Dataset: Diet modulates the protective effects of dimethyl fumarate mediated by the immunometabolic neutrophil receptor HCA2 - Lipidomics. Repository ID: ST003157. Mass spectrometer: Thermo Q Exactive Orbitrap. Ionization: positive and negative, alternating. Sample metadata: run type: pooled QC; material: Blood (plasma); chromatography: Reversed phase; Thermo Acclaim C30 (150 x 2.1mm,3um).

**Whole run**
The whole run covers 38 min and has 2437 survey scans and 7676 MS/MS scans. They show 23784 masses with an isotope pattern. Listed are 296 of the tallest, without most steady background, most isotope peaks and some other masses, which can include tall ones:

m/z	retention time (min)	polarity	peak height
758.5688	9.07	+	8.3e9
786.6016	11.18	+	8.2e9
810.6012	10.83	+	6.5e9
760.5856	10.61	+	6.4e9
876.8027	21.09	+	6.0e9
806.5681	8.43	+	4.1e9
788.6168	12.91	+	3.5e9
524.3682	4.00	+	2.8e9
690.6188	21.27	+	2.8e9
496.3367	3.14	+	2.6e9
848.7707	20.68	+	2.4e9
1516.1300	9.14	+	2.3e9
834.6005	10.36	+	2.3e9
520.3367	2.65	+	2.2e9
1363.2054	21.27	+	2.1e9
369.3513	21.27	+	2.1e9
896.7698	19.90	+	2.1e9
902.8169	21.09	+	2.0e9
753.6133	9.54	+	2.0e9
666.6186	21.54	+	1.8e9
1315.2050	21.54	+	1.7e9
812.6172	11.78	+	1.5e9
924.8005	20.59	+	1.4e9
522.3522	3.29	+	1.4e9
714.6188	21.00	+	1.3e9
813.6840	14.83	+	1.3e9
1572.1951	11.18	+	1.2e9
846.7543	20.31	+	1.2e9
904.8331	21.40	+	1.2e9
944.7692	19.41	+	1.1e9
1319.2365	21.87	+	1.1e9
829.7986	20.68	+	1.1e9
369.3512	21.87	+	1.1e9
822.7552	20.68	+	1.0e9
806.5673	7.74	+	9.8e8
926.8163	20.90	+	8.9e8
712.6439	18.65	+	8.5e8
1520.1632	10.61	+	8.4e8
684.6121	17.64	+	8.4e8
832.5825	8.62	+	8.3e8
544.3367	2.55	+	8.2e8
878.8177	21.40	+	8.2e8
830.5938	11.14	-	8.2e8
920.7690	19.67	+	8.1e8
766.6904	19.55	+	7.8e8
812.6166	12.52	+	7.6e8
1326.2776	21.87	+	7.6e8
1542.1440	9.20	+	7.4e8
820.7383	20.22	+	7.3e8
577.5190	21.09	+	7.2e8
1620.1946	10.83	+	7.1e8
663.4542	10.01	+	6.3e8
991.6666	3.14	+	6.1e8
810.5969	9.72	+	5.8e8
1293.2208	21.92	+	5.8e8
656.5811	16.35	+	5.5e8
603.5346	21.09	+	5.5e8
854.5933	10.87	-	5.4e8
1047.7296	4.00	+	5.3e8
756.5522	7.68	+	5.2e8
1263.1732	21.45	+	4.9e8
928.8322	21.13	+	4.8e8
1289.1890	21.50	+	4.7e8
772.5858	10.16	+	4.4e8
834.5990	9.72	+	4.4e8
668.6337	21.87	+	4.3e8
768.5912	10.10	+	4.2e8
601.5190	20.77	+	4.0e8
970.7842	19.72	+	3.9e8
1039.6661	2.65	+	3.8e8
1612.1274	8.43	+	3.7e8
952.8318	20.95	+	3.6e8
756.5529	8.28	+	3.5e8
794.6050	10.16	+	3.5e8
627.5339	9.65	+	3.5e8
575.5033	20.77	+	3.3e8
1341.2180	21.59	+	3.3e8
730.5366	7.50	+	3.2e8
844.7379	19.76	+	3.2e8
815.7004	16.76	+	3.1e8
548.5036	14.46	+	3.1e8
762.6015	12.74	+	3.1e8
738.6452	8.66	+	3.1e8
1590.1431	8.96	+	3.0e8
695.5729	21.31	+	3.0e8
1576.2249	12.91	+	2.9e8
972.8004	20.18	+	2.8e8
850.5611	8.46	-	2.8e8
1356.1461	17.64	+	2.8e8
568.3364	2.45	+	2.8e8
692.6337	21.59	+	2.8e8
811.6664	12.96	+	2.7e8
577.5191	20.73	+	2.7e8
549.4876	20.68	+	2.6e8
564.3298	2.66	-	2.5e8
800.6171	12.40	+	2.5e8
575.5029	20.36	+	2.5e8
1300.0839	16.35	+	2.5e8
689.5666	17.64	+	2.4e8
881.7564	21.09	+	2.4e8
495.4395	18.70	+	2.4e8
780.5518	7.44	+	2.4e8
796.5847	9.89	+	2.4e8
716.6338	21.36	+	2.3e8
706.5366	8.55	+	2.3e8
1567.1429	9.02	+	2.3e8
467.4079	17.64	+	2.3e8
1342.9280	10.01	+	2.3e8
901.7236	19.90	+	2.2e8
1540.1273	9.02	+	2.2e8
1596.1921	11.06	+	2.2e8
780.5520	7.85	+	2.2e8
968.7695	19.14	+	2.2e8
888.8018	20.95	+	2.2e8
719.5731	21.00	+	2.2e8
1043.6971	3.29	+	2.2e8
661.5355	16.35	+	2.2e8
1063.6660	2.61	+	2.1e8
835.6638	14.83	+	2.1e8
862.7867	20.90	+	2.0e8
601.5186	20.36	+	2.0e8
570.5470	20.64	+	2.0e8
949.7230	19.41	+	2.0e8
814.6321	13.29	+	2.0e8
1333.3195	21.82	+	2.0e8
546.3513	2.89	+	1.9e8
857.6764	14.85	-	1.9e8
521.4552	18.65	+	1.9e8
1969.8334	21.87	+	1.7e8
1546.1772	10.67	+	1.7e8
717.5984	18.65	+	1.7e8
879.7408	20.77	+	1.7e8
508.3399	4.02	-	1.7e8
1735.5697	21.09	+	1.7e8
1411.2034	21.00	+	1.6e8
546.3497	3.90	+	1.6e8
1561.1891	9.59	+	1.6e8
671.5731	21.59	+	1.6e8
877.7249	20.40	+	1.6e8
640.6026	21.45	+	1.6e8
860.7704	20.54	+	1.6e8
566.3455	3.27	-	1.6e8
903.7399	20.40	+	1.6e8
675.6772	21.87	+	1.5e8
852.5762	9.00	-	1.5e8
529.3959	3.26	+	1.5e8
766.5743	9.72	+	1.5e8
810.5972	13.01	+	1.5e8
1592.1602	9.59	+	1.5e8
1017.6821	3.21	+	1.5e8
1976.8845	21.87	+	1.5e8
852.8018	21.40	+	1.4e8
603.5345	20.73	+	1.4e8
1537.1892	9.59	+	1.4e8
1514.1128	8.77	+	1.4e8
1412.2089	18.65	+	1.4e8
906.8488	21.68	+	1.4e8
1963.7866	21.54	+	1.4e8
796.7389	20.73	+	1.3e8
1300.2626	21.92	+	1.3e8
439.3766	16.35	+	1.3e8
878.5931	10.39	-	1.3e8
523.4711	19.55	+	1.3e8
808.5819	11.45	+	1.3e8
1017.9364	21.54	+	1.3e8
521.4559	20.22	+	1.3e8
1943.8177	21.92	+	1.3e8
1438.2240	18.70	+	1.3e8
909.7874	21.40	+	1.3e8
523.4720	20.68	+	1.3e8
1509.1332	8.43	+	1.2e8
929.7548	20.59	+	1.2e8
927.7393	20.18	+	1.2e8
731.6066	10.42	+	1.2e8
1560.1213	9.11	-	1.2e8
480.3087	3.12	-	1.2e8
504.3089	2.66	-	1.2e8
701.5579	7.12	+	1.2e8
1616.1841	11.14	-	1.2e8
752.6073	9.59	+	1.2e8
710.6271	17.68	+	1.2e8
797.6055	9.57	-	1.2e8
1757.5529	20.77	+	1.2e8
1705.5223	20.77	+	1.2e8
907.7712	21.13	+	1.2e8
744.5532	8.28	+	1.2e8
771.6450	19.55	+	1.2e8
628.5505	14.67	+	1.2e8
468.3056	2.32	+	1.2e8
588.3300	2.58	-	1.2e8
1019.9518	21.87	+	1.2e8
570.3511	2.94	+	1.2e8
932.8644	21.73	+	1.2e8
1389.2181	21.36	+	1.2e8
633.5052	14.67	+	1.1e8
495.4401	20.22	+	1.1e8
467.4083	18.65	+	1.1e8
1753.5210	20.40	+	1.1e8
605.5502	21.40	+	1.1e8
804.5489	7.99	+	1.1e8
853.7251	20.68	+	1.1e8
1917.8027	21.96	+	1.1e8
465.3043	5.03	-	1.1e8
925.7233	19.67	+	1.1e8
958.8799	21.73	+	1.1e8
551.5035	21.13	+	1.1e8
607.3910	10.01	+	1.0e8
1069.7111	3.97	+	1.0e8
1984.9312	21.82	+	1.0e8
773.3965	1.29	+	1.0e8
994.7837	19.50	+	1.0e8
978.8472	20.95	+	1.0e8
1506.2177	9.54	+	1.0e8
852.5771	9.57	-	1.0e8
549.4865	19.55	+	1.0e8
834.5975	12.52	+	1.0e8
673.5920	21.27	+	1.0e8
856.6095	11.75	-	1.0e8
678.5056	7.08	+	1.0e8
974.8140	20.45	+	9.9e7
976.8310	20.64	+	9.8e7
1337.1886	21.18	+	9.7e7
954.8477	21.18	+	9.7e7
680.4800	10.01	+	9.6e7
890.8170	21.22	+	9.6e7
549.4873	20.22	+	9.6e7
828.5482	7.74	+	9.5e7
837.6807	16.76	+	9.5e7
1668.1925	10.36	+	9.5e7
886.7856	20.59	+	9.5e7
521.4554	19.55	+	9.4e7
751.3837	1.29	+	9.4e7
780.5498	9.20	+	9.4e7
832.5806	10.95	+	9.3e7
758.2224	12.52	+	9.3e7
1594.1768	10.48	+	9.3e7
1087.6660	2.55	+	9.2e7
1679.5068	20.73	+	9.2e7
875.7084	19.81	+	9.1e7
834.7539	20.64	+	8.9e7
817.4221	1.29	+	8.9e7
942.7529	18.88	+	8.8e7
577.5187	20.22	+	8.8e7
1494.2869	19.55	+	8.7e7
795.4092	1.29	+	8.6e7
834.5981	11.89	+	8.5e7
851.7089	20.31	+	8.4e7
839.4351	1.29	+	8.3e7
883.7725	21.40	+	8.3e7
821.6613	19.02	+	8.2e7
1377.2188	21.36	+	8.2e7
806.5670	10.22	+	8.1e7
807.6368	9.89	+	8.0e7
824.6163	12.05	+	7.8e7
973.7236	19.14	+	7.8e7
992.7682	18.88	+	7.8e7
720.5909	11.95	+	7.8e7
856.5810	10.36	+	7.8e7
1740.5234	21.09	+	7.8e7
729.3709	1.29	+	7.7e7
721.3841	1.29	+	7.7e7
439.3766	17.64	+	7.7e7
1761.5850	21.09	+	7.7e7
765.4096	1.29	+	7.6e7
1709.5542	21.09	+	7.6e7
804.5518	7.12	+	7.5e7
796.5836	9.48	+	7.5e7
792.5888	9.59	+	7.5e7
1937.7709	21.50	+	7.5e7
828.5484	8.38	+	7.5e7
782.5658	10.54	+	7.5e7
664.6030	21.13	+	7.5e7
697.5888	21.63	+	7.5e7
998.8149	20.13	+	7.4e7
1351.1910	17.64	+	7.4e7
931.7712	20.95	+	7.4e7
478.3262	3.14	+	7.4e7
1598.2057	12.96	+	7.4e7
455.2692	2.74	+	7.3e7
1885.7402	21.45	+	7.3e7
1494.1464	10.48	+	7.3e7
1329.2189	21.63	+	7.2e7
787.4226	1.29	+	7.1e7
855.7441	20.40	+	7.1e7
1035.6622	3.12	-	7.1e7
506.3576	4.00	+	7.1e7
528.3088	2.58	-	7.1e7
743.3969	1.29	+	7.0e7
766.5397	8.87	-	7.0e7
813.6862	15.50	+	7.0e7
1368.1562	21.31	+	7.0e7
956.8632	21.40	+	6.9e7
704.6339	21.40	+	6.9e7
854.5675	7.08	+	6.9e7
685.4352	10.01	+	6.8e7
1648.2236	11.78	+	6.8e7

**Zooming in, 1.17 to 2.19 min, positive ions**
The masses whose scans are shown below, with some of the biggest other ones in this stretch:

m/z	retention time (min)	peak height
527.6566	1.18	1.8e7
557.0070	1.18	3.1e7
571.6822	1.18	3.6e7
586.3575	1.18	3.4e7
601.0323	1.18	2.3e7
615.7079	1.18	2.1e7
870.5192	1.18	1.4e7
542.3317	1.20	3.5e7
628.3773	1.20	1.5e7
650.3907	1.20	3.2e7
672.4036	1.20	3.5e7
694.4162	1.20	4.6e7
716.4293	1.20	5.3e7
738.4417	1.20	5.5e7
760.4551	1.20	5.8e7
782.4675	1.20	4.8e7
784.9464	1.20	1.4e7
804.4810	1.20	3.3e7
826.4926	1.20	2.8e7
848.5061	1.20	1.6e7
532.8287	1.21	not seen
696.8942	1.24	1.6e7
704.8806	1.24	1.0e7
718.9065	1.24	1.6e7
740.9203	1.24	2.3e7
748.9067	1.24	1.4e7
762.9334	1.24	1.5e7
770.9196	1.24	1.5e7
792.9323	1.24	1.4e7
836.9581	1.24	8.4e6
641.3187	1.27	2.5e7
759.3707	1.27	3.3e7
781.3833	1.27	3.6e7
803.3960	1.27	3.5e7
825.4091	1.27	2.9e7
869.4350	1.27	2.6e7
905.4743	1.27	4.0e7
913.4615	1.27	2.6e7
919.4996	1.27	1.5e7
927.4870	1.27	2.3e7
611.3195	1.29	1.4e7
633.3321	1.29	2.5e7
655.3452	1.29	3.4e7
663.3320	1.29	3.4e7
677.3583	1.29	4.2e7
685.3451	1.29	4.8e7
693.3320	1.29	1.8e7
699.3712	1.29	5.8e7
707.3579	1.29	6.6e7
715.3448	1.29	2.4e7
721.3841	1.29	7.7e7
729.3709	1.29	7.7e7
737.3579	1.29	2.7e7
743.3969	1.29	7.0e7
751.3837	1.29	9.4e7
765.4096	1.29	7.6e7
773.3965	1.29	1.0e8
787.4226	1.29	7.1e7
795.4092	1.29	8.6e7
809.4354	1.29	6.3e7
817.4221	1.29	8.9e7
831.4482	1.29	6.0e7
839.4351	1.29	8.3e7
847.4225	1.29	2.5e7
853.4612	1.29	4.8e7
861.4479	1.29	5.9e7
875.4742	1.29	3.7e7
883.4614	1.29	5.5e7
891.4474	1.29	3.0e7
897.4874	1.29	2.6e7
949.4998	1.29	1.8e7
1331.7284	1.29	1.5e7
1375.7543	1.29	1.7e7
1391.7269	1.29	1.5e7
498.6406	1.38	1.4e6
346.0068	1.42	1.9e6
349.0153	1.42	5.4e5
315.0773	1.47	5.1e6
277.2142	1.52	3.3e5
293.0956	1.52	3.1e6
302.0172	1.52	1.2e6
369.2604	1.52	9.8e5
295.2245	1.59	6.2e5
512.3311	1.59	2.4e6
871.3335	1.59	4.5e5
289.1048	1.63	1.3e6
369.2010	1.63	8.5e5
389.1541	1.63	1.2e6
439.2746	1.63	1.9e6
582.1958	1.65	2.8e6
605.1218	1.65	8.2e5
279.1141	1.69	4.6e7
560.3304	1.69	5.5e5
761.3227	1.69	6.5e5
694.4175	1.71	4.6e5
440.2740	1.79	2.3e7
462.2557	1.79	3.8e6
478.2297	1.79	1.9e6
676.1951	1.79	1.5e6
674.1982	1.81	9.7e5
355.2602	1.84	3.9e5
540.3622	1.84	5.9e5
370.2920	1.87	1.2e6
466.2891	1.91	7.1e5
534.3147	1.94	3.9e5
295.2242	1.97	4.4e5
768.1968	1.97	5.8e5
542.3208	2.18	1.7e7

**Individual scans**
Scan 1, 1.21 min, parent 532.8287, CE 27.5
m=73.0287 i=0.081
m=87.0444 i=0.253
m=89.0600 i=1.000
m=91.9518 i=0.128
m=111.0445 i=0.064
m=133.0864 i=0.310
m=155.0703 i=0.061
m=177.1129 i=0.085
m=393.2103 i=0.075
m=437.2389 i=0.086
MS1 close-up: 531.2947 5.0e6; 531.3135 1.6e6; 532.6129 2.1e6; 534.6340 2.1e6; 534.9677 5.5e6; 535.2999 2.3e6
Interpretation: By mass alone: 89.0600 C4H9O2+, 87.0444 C4H7O2+, 73.0287 C3H5O2+.

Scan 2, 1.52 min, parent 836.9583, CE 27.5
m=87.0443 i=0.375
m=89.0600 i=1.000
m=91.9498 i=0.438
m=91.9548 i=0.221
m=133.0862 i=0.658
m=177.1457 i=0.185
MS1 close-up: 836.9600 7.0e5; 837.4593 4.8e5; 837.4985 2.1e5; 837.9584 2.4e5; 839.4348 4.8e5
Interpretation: By mass alone: 89.0600 C4H9O2+, 87.0443 C4H7O2+.

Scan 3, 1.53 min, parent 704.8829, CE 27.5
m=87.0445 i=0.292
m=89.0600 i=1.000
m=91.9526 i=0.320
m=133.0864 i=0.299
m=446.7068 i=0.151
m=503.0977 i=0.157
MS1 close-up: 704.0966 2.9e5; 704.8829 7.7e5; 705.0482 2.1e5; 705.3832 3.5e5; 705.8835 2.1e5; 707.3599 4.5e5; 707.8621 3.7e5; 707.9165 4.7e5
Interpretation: By mass alone: 89.0600 C4H9O2+, 87.0445 C4H7O2+.

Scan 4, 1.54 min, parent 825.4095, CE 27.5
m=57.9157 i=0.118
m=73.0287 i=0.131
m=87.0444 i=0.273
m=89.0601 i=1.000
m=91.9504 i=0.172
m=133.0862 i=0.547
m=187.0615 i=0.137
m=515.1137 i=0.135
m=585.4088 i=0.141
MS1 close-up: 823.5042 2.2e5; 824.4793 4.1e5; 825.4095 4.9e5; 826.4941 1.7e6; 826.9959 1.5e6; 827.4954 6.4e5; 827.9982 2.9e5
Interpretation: By mass alone: 89.0601 C4H9O2+, 87.0444 C4H7O2+, 73.0287 C3H5O2+.

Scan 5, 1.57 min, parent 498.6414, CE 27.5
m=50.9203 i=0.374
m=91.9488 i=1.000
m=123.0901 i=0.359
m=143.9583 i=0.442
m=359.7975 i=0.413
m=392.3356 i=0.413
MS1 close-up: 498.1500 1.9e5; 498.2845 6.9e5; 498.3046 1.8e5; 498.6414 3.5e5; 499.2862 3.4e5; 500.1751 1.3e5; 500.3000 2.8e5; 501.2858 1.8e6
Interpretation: Likely inorganic or metal-containing ion. The spectrum may be mixed.

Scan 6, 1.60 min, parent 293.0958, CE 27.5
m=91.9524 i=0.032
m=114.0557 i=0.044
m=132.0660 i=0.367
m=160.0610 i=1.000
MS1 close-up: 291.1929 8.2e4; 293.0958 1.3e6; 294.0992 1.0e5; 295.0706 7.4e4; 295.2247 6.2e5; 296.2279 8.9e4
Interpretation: [M+H]+ of EDTA (C10H16N2O8); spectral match. O=C(O)CN(CCN(CC(=O)O)CC(=O)O)CC(=O)O. Belongs to Organic acids and derivatives > Carboxylic acids and derivatives.
Annotated peaks: 160.0610 C6H10NO4+ (piece *CCN(CC(=O)O)CC(=O)O) | 132.0660 C5H10NO3+ | 114.0557 C5H8NO2+

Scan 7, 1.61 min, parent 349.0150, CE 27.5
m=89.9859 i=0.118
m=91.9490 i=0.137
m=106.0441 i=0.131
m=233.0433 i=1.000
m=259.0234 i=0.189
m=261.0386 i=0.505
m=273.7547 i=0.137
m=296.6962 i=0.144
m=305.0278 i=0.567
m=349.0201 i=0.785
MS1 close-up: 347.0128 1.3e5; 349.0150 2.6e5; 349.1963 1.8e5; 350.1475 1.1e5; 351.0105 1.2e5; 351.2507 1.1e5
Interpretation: Precursor loses CO2 to 305.0278. Candidate ion formulas, none certain: C11H13N2O7S2+, score 0.25.

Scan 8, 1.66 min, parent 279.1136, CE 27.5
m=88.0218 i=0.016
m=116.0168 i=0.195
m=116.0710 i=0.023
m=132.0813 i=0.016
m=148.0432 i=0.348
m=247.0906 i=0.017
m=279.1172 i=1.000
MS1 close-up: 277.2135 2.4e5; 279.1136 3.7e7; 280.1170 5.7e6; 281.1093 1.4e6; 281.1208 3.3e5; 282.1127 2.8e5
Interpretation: Ion formula probably C14H19N2O2S+.
Annotated peaks: 279.1172 C14H19N2O2S+ precursor | 247.0906 C13H15N2OS+ | 148.0432 C5H10NO2S+ | 132.0813 C9H10N+ | 116.0710 C5H10NO2+ | 116.0168 C4H6NOS+ | 88.0218 C3H6NS+

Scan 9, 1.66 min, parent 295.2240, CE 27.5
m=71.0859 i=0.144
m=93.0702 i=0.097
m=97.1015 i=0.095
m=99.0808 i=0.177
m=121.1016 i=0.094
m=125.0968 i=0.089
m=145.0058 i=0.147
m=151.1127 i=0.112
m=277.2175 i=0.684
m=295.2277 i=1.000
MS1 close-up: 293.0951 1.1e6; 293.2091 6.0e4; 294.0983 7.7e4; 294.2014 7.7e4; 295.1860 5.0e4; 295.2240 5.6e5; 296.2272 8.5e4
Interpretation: The ion is C18H31O3+. A better scan would help confirm this.
Annotated peaks: 295.2277 C18H31O3+ precursor | 277.2175 C18H29O2+ | 151.1127 C10H15O+ | 125.0968 C8H13O+ | 121.1016 C9H13+ | 99.0808 C6H11O+ | 97.1015 C7H13+ | 93.0702 C7H9+ | 71.0859 C5H11+

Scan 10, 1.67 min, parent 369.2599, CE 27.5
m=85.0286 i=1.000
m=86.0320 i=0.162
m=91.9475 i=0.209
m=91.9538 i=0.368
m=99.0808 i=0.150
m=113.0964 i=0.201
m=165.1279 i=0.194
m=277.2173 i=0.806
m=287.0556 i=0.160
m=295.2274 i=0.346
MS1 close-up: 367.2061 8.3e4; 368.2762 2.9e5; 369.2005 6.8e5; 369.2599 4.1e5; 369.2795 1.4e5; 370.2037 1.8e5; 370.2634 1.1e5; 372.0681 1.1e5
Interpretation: By mass alone: 85.0286 C4H5O2+. The spectrum may be mixed.

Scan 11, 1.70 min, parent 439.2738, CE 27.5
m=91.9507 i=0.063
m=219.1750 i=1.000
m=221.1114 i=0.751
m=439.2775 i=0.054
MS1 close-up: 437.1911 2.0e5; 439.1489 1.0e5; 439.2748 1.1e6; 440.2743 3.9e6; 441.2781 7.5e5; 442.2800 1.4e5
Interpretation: Unknown.

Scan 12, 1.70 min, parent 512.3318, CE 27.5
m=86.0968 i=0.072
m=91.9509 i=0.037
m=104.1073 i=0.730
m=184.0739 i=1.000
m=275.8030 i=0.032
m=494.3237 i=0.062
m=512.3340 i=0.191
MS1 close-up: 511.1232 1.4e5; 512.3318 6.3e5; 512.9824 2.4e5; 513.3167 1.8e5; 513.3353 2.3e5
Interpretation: Tentatively the lipid LPC 16:0;O (C24H50NO8P, [M+H]+). This ion alone may not settle the call.
Annotated peaks: 512.3340 C24H51NO8P+ precursor | 494.3237 C24H49NO7P+ | 184.0739 C5H15NO4P+ | 104.1073 C5H14NO+ | 86.0968 C5H12N+

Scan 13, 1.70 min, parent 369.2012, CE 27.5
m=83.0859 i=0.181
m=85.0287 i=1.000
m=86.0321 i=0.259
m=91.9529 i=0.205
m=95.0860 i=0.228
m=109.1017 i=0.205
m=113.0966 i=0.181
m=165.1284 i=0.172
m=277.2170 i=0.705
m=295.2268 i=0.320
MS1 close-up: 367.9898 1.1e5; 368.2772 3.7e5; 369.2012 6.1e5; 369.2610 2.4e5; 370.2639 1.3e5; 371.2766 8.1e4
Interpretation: By mass alone: 109.1017 C8H13+, 95.0860 C7H11+, 85.0287 C4H5O2+, 83.0859 C6H11+.

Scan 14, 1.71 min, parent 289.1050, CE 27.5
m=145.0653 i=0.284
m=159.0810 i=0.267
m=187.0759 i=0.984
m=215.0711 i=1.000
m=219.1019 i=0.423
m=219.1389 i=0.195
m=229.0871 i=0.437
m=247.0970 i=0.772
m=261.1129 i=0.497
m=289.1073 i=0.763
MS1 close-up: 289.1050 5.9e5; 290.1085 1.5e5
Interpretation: Ion formula probably C16H17O5+.
Annotated peaks: 289.1073 C16H17O5+ precursor | 261.1129 C15H17O4+ | 247.0970 C14H15O4+ | 229.0871 C14H13O3+ | 219.1019 C13H15O3+ | 215.0711 C13H11O3+ | 187.0759 C12H11O2+ | 159.0810 C11H11O+ | 145.0653 C10H9O+

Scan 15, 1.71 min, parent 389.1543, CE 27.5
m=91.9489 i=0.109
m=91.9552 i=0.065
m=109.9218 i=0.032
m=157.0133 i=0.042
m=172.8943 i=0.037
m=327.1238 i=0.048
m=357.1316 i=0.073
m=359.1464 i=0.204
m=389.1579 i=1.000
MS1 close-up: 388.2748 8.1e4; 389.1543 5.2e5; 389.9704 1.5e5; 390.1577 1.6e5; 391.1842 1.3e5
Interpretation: Ion formula probably C19H26NaO7+.
Annotated peaks: 389.1579 C19H26NaO7+ precursor | 359.1464 C18H24NaO6+ | 357.1316 C18H22NaO6+ | 157.0133 C6H5O5+

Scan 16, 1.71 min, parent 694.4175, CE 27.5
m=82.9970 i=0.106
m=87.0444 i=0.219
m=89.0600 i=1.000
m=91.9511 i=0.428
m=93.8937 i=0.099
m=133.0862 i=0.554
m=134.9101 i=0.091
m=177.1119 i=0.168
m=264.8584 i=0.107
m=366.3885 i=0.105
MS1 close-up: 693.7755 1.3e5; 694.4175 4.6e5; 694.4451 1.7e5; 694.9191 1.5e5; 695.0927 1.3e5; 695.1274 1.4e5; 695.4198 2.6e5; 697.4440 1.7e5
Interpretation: By mass alone: 89.0600 C4H9O2+, 87.0444 C4H7O2+.

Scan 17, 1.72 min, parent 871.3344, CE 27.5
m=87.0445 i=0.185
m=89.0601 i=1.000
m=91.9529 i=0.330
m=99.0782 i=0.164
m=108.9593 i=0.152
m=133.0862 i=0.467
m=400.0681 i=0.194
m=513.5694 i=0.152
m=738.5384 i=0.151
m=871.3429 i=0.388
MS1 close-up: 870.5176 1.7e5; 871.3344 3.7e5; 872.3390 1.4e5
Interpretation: By mass alone: 89.0601 C4H9O2+, 87.0445 C4H7O2+.

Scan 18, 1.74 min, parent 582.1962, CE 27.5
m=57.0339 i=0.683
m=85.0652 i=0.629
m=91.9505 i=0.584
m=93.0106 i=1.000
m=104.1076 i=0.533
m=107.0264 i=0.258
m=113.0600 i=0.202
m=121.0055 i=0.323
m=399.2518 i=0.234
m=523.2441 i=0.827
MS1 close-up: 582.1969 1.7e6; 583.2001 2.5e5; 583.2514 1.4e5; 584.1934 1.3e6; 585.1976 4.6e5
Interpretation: By mass alone: 104.1076 C5H14NO+, 57.0339 C3H5O+.

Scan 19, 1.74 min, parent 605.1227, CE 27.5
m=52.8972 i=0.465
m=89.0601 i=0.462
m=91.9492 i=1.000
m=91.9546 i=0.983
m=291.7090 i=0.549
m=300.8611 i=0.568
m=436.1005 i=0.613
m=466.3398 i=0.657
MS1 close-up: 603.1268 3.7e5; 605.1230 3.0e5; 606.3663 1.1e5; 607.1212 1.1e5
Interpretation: Likely inorganic or metal-containing ion.

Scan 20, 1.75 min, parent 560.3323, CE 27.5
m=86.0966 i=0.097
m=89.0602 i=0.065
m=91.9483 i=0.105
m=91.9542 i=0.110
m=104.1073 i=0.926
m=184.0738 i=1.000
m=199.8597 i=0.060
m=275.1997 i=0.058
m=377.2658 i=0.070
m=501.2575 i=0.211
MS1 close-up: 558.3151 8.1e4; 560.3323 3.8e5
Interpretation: The ion is C26H52NNaO8P+. Class: Glycerophospholipids. This ion alone may not settle the call.
Annotated peaks: 501.2575 C23H43NaO8P+ | 377.2658 C21H38NaO4+ | 104.1073 C5H14NO+ | 89.0602 C4H9O2+ | 86.0966 C5H12N+

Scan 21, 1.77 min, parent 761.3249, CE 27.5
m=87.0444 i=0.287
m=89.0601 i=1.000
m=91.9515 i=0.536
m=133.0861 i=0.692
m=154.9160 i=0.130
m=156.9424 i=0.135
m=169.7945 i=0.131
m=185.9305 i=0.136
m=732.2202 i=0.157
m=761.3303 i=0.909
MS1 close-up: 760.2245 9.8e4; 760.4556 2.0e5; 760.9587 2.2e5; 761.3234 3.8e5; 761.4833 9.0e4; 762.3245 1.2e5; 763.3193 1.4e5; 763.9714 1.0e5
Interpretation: By mass alone: 89.0601 C4H9O2+, 87.0444 C4H7O2+.

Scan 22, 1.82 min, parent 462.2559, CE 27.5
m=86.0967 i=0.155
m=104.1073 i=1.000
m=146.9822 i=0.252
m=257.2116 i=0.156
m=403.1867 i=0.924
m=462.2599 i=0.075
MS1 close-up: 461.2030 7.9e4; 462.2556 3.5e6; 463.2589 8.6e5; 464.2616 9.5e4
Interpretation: Likely the lipid LPC 12:0 (C20H42NO7P, [M+Na]+).
Annotated peaks: 462.2599 C20H42NNaO7P+ precursor | 403.1867 C17H33NaO7P+ | 257.2116 C15H29O3+ | 146.9822 C2H5NaO4P+ | 104.1073 C5H14NO+ | 86.0967 C5H12N+

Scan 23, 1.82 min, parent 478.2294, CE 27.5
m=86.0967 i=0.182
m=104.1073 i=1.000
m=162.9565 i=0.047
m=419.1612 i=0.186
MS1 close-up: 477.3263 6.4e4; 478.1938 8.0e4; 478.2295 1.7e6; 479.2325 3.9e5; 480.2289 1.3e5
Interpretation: Comes out with scan 22, and together they fit one molecule, C20H42NO7P, as [M+Na]+ there and [M+K]+ here. From this scan alone: By mass alone: 104.1073 C5H14NO+, 86.0967 C5H12N+. Candidate ion formulas, none certain: C20H42KNO7P+, score 0.23.

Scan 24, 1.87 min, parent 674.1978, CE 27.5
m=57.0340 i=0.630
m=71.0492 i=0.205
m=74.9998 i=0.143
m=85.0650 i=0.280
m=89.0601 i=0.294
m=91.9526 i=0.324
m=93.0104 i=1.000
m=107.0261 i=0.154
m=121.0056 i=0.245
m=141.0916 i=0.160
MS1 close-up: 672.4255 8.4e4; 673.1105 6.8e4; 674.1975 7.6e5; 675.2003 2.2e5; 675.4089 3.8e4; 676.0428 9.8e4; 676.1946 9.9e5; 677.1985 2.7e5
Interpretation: By mass alone: 89.0601 C4H9O2+, 57.0340 C3H5O+.

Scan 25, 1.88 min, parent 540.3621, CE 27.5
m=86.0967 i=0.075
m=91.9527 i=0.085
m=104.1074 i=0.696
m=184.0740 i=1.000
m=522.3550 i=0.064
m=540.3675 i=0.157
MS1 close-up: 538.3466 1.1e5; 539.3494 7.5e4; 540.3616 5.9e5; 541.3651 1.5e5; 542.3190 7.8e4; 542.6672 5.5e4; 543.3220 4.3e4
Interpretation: Tentatively the lipid LPC 18:0;O (C26H54NO8P, [M+H]+).
Annotated peaks: 540.3675 C26H55NO8P+ precursor | 522.3550 C26H53NO7P+ | 184.0740 C5H15NO4P+ | 104.1074 C5H14NO+ | 86.0967 C5H12N+

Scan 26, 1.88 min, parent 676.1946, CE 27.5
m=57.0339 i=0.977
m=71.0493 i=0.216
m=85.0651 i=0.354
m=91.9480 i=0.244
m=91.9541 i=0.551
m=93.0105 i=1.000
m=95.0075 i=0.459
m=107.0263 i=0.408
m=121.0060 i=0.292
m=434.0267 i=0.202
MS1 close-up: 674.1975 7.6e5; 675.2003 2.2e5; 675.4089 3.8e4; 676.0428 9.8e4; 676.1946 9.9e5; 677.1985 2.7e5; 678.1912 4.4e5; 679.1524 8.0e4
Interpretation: By mass alone: 57.0339 C3H5O+.

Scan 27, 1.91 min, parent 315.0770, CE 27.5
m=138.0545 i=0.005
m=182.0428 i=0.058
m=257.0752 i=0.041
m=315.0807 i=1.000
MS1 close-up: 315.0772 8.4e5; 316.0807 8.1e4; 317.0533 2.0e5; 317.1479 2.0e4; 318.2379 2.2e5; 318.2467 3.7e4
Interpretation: This mass peaks at the same time as that of scan 6, and the two masses fit one molecule, C10H16N2O8, as [M+H]+ there and [M+Na]+ here. [M+Na]+ of C10H16N2O8, probably EDTA, O=C(O)CN(CCN(CC(=O)O)CC(=O)O)CC(=O)O.
Chance of each structure for C10H16N2O8 [M+Na]+: EDTA, O=C(O)CN(CCN(CC(=O)O)CC(=O)O)CC(=O)O: 72% | something else: 28%
Annotated peaks: 315.0807 C10H16N2NaO8+ precursor | 257.0752 C8H14N2NaO6+ | 182.0428 C6H9NNaO4+ | 138.0545 C7H8NO2+

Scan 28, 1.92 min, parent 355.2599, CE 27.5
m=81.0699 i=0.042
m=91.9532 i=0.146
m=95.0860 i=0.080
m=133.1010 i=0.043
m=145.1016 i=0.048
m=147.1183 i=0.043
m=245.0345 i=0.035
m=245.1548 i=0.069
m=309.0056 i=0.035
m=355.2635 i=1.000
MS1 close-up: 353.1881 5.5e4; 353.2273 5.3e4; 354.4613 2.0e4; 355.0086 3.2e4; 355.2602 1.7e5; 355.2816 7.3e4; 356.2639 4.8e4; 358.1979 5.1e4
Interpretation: The ion is C24H35O2+. Class: Steroids and steroid derivatives. A better scan would help confirm this.
Chance of each structure for C24H38O4 [M+H-2H2O]+: Apocholic acid, CC(CCC(=O)O)C1CCC2=C3CCC4CC(O)CCC4(C)C3CC(O)C21C: 29% | CC(CCC(=O)O)C1CCC2C3C(O)CC4CCC=CC4(C)C3CC(O)C12C: 9% | something else: 62%
Annotated peaks: 355.2635 C24H35O2+ precursor | 245.1548 C16H21O2+ | 147.1183 C11H15+ | 145.1016 C11H13+ | 133.1010 C10H13+ | 95.0860 C7H11+ | 81.0699 C6H9+

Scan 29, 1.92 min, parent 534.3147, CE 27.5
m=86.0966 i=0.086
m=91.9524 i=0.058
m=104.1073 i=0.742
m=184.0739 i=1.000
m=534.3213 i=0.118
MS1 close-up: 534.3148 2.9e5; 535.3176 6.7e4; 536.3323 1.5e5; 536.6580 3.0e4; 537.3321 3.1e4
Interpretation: Likely the lipid PC 18:2 (C26H48NO8P, [M+H]+).
Annotated peaks: 534.3213 C26H49NO8P+ precursor | 184.0739 C5H15NO4P+ | 104.1073 C5H14NO+ | 86.0966 C5H12N+

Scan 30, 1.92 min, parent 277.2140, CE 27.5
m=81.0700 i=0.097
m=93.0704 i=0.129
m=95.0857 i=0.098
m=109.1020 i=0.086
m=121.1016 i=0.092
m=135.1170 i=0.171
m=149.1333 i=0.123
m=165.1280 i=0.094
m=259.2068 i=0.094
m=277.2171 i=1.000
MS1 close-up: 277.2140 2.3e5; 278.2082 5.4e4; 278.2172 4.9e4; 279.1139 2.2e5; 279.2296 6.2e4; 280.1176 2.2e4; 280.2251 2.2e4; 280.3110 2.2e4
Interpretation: Ion formula probably C18H29O2+. Class: Fatty Acyls.
Annotated peaks: 277.2171 C18H29O2+ precursor | 259.2068 C18H27O+ | 165.1280 C11H17O+ | 149.1333 C11H17+ | 135.1170 C10H15+ | 121.1016 C9H13+ | 109.1020 C8H13+ | 95.0857 C7H11+ | 93.0704 C7H9+ | 81.0700 C6H9+

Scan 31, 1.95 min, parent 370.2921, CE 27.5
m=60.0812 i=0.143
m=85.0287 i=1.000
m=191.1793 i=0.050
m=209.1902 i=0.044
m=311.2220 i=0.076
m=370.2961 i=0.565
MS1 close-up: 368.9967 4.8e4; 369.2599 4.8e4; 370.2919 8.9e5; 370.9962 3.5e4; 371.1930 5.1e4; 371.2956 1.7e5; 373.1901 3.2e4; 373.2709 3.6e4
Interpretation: Likely formula C21H40NO4 ([M]+, ion C21H40NO4+). Class: Fatty Acyls.
Annotated peaks: 370.2961 C21H40NO4+ precursor | 311.2220 C18H31O4+ | 209.1902 C14H25O+ | 191.1793 C14H23+ | 85.0287 C4H5O2+ | 60.0812 C3H10N+

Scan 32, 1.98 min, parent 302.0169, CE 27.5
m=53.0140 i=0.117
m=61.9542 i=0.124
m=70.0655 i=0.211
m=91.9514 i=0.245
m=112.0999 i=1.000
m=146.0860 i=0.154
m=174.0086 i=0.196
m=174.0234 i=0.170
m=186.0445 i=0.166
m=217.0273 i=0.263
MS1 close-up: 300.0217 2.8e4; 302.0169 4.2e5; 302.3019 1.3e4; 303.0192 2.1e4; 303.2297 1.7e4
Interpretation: By mass alone: 70.0655 C4H8N+, 53.0140 C2HN2+.

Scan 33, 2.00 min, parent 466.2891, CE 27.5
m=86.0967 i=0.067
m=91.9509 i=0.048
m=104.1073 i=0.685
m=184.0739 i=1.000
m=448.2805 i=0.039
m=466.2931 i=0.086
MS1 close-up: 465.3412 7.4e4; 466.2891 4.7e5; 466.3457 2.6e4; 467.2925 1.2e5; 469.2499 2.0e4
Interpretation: Likely formula C22H44NO7P ([M+H]+, ion C22H45NO7P+). Class: Glycerophospholipids.
Annotated peaks: 466.2931 C22H45NO7P+ precursor | 184.0739 C5H15NO4P+ | 104.1073 C5H14NO+ | 86.0967 C5H12N+

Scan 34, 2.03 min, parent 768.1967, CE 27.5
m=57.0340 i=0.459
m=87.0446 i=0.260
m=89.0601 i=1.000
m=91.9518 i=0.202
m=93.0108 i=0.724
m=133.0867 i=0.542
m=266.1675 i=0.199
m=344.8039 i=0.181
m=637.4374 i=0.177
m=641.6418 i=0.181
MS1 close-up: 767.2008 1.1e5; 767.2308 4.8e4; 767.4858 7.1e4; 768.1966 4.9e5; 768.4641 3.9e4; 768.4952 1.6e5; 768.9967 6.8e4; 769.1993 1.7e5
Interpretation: By mass alone: 89.0601 C4H9O2+, 87.0446 C4H7O2+, 57.0340 C3H5O+.

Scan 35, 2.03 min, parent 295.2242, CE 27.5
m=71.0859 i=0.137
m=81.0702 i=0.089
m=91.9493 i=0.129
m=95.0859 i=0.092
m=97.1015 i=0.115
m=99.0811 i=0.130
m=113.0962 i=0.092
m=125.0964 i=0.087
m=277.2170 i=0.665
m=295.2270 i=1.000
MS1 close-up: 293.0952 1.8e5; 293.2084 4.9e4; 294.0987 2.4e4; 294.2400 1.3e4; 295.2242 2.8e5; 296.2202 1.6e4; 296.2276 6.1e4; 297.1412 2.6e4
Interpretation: Ion formula probably C18H31O3+. A better scan would help confirm this.
Annotated peaks: 295.2270 C18H31O3+ precursor | 277.2170 C18H29O2+ | 125.0964 C8H13O+ | 113.0962 C7H13O+ | 99.0811 C6H11O+ | 97.1015 C7H13+ | 95.0859 C7H11+ | 81.0702 C6H9+ | 71.0859 C5H11+

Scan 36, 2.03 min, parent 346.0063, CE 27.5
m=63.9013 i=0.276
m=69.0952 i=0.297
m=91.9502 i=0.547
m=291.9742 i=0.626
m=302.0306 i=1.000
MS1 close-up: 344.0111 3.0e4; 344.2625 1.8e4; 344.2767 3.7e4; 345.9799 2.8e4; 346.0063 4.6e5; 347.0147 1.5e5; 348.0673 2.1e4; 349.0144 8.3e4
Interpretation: Likely inorganic or metal-containing ion.

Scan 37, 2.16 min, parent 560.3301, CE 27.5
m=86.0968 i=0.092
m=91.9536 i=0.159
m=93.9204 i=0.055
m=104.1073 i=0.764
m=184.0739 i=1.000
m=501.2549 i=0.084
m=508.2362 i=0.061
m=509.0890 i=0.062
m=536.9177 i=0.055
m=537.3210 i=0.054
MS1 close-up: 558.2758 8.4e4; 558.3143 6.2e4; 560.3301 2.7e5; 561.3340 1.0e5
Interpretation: By mass alone: 104.1073 C5H14NO+, 86.0968 C5H12N+.

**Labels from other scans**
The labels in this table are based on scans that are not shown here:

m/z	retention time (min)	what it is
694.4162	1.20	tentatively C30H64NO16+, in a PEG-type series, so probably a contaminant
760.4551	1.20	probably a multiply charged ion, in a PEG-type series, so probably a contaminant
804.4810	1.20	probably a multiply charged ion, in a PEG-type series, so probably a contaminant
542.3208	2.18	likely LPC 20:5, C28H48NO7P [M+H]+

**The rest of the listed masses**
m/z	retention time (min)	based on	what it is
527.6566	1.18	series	likely a PEG-type polymer or detergent, one of a series with steps of C2H4O
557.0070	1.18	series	likely a PEG-type polymer or detergent, one of a series with steps of C2H4O
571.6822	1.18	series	likely a PEG-type polymer or detergent, one of a series with steps of C2H4O
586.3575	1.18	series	likely a PEG-type polymer or detergent, one of a series with steps of C2H4O
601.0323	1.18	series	likely a PEG-type polymer or detergent, one of a series with steps of C2H4O
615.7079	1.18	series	likely a PEG-type polymer or detergent, one of a series with steps of C2H4O
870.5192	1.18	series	likely a PEG-type polymer or detergent, one of a series with steps of C2H4O
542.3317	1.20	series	likely a PEG-type polymer or detergent, one of a series with steps of C2H4O
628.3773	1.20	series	likely a PEG-type polymer or detergent, one of a series with steps of C2H4O
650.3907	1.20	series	likely a PEG-type polymer or detergent, one of a series with steps of C2H4O
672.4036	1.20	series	likely a PEG-type polymer or detergent, one of a series with steps of C2H4O
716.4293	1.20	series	likely a PEG-type polymer or detergent, one of a series with steps of C2H4O
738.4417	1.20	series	likely a PEG-type polymer or detergent, one of a series with steps of C2H4O
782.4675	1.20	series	likely a PEG-type polymer or detergent, one of a series with steps of C2H4O
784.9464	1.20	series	likely a PEG-type polymer or detergent, one of a series with steps of C2H4O
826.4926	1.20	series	likely a PEG-type polymer or detergent, one of a series with steps of C2H4O
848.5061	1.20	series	likely a PEG-type polymer or detergent, one of a series with steps of C2H4O
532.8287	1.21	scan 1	unknown
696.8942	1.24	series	likely a PEG-type polymer or detergent, one of a series with steps of C2H4O
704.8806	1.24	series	likely a PEG-type polymer or detergent, one of a series with steps of C2H4O
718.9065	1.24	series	likely a PEG-type polymer or detergent, one of a series with steps of C2H4O
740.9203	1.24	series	likely a PEG-type polymer or detergent, one of a series with steps of C2H4O
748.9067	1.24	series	likely a PEG-type polymer or detergent, one of a series with steps of C2H4O
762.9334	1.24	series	likely a PEG-type polymer or detergent, one of a series with steps of C2H4O
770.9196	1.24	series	likely a PEG-type polymer or detergent, one of a series with steps of C2H4O
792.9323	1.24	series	likely a PEG-type polymer or detergent, one of a series with steps of C2H4O
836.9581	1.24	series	likely a PEG-type polymer or detergent, one of a series with steps of C2H4O
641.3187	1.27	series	likely a PEG-type polymer or detergent, one of a series with steps of C2H4O
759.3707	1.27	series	likely a PEG-type polymer or detergent, one of a series with steps of C2H4O
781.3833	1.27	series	likely a PEG-type polymer or detergent, one of a series with steps of C2H4O
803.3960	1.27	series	likely a PEG-type polymer or detergent, one of a series with steps of C2H4O
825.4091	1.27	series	likely a PEG-type polymer or detergent, one of a series with steps of C2H4O
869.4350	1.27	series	likely a PEG-type polymer or detergent, one of a series with steps of C2H4O
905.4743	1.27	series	likely a PEG-type polymer or detergent, one of a series with steps of C2H4O
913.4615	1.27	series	likely a PEG-type polymer or detergent, one of a series with steps of C2H4O
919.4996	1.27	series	likely a PEG-type polymer or detergent, one of a series with steps of C2H4O
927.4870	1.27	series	likely a PEG-type polymer or detergent, one of a series with steps of C2H4O
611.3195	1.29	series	likely a PEG-type polymer or detergent, one of a series with steps of C2H4O
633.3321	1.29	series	likely a PEG-type polymer or detergent, one of a series with steps of C2H4O
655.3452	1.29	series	likely a PEG-type polymer or detergent, one of a series with steps of C2H4O
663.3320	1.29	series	likely a PEG-type polymer or detergent, one of a series with steps of C2H4O
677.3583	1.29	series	likely a PEG-type polymer or detergent, one of a series with steps of C2H4O
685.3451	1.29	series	likely a PEG-type polymer or detergent, one of a series with steps of C2H4O
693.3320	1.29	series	likely a PEG-type polymer or detergent, one of a series with steps of C2H4O
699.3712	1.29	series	likely a PEG-type polymer or detergent, one of a series with steps of C2H4O
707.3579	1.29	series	likely a PEG-type polymer or detergent, one of a series with steps of C2H4O
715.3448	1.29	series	likely a PEG-type polymer or detergent, one of a series with steps of C2H4O
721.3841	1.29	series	likely a PEG-type polymer or detergent, one of a series with steps of C2H4O
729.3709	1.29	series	likely a PEG-type polymer or detergent, one of a series with steps of C2H4O
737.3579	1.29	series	likely a PEG-type polymer or detergent, one of a series with steps of C2H4O
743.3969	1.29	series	likely a PEG-type polymer or detergent, one of a series with steps of C2H4O
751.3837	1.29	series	likely a PEG-type polymer or detergent, one of a series with steps of C2H4O
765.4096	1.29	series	likely a PEG-type polymer or detergent, one of a series with steps of C2H4O
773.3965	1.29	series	likely a PEG-type polymer or detergent, one of a series with steps of C2H4O
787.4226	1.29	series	likely a PEG-type polymer or detergent, one of a series with steps of C2H4O
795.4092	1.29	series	likely a PEG-type polymer or detergent, one of a series with steps of C2H4O
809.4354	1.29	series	likely a PEG-type polymer or detergent, one of a series with steps of C2H4O
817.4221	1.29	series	likely a PEG-type polymer or detergent, one of a series with steps of C2H4O
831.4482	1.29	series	likely a PEG-type polymer or detergent, one of a series with steps of C2H4O
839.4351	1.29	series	likely a PEG-type polymer or detergent, one of a series with steps of C2H4O
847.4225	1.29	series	likely a PEG-type polymer or detergent, one of a series with steps of C2H4O
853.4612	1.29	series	likely a PEG-type polymer or detergent, one of a series with steps of C2H4O
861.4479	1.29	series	likely a PEG-type polymer or detergent, one of a series with steps of C2H4O
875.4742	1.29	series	likely a PEG-type polymer or detergent, one of a series with steps of C2H4O
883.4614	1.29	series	likely a PEG-type polymer or detergent, one of a series with steps of C2H4O
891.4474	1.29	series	likely a PEG-type polymer or detergent, one of a series with steps of C2H4O
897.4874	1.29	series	likely a PEG-type polymer or detergent, one of a series with steps of C2H4O
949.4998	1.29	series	likely a PEG-type polymer or detergent, one of a series with steps of C2H4O
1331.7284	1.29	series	likely a PEG-type polymer or detergent, one of a series with steps of C2H4O
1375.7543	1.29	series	likely a PEG-type polymer or detergent, one of a series with steps of C2H4O
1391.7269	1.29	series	likely a PEG-type polymer or detergent, one of a series with steps of C2H4O
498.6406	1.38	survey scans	probably an isotope peak of 498.3064
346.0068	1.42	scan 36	probably an inorganic or metal-containing ion
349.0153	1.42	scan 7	unknown
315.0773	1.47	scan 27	likely EDTA, C10H16N2O8 [M+Na]+, usually a lab contaminant
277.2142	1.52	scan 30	tentatively C18H29O2+
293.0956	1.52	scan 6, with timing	probably [M+H]+ of the molecule that gives 315.0773 (likely EDTA), usually a lab contaminant
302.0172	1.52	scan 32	unknown
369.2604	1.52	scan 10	unknown
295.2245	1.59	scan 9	probably C18H31O3+
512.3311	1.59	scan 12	tentatively LPC 16:0;O, C24H50NO8P [M+H]+
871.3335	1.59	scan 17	unknown
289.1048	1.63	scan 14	tentatively C16H17O5+
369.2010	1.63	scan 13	unknown
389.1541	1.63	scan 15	tentatively C19H26NaO7+
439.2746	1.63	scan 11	unknown
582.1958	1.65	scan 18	unknown
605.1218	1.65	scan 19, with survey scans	probably an isotope peak of 603.1249
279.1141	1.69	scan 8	tentatively C14H19N2O2S+
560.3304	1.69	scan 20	probably C26H52NNaO8P+
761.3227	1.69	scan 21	unknown
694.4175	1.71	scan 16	unknown
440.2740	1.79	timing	probably [M+H]+ of the molecule that gives 462.2557 (likely LPC 12:0), often an added standard
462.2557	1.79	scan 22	likely LPC 12:0, C20H42NO7P [M+Na]+, often an added standard
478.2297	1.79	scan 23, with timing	probably [M+K]+ of the molecule that gives 462.2557 (likely LPC 12:0), often an added standard
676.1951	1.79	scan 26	unknown
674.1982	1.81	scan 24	unknown
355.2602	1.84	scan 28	probably C24H35O2+
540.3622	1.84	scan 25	tentatively LPC 18:0;O, C26H54NO8P [M+H]+
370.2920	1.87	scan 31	probably C21H40NO4 [M]+
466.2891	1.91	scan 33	probably C22H44NO7P [M+H]+
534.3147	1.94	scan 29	likely PC 18:2, C26H48NO8P [M+H]+
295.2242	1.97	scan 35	tentatively C18H31O3+
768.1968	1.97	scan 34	unknown

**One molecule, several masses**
- At 1.47 min, 2 masses probably come from one molecule, likely EDTA (C10H16N2O8), usually a lab contaminant: 315.0773 [M+Na]+ and 293.0956 [M+H]+.
- At 1.79 min, 3 masses probably come from one molecule, likely LPC 12:0 (C20H42NO7P), often an added standard: 462.2557 [M+Na]+, 440.2740 [M+H]+ and 478.2297 [M+K]+.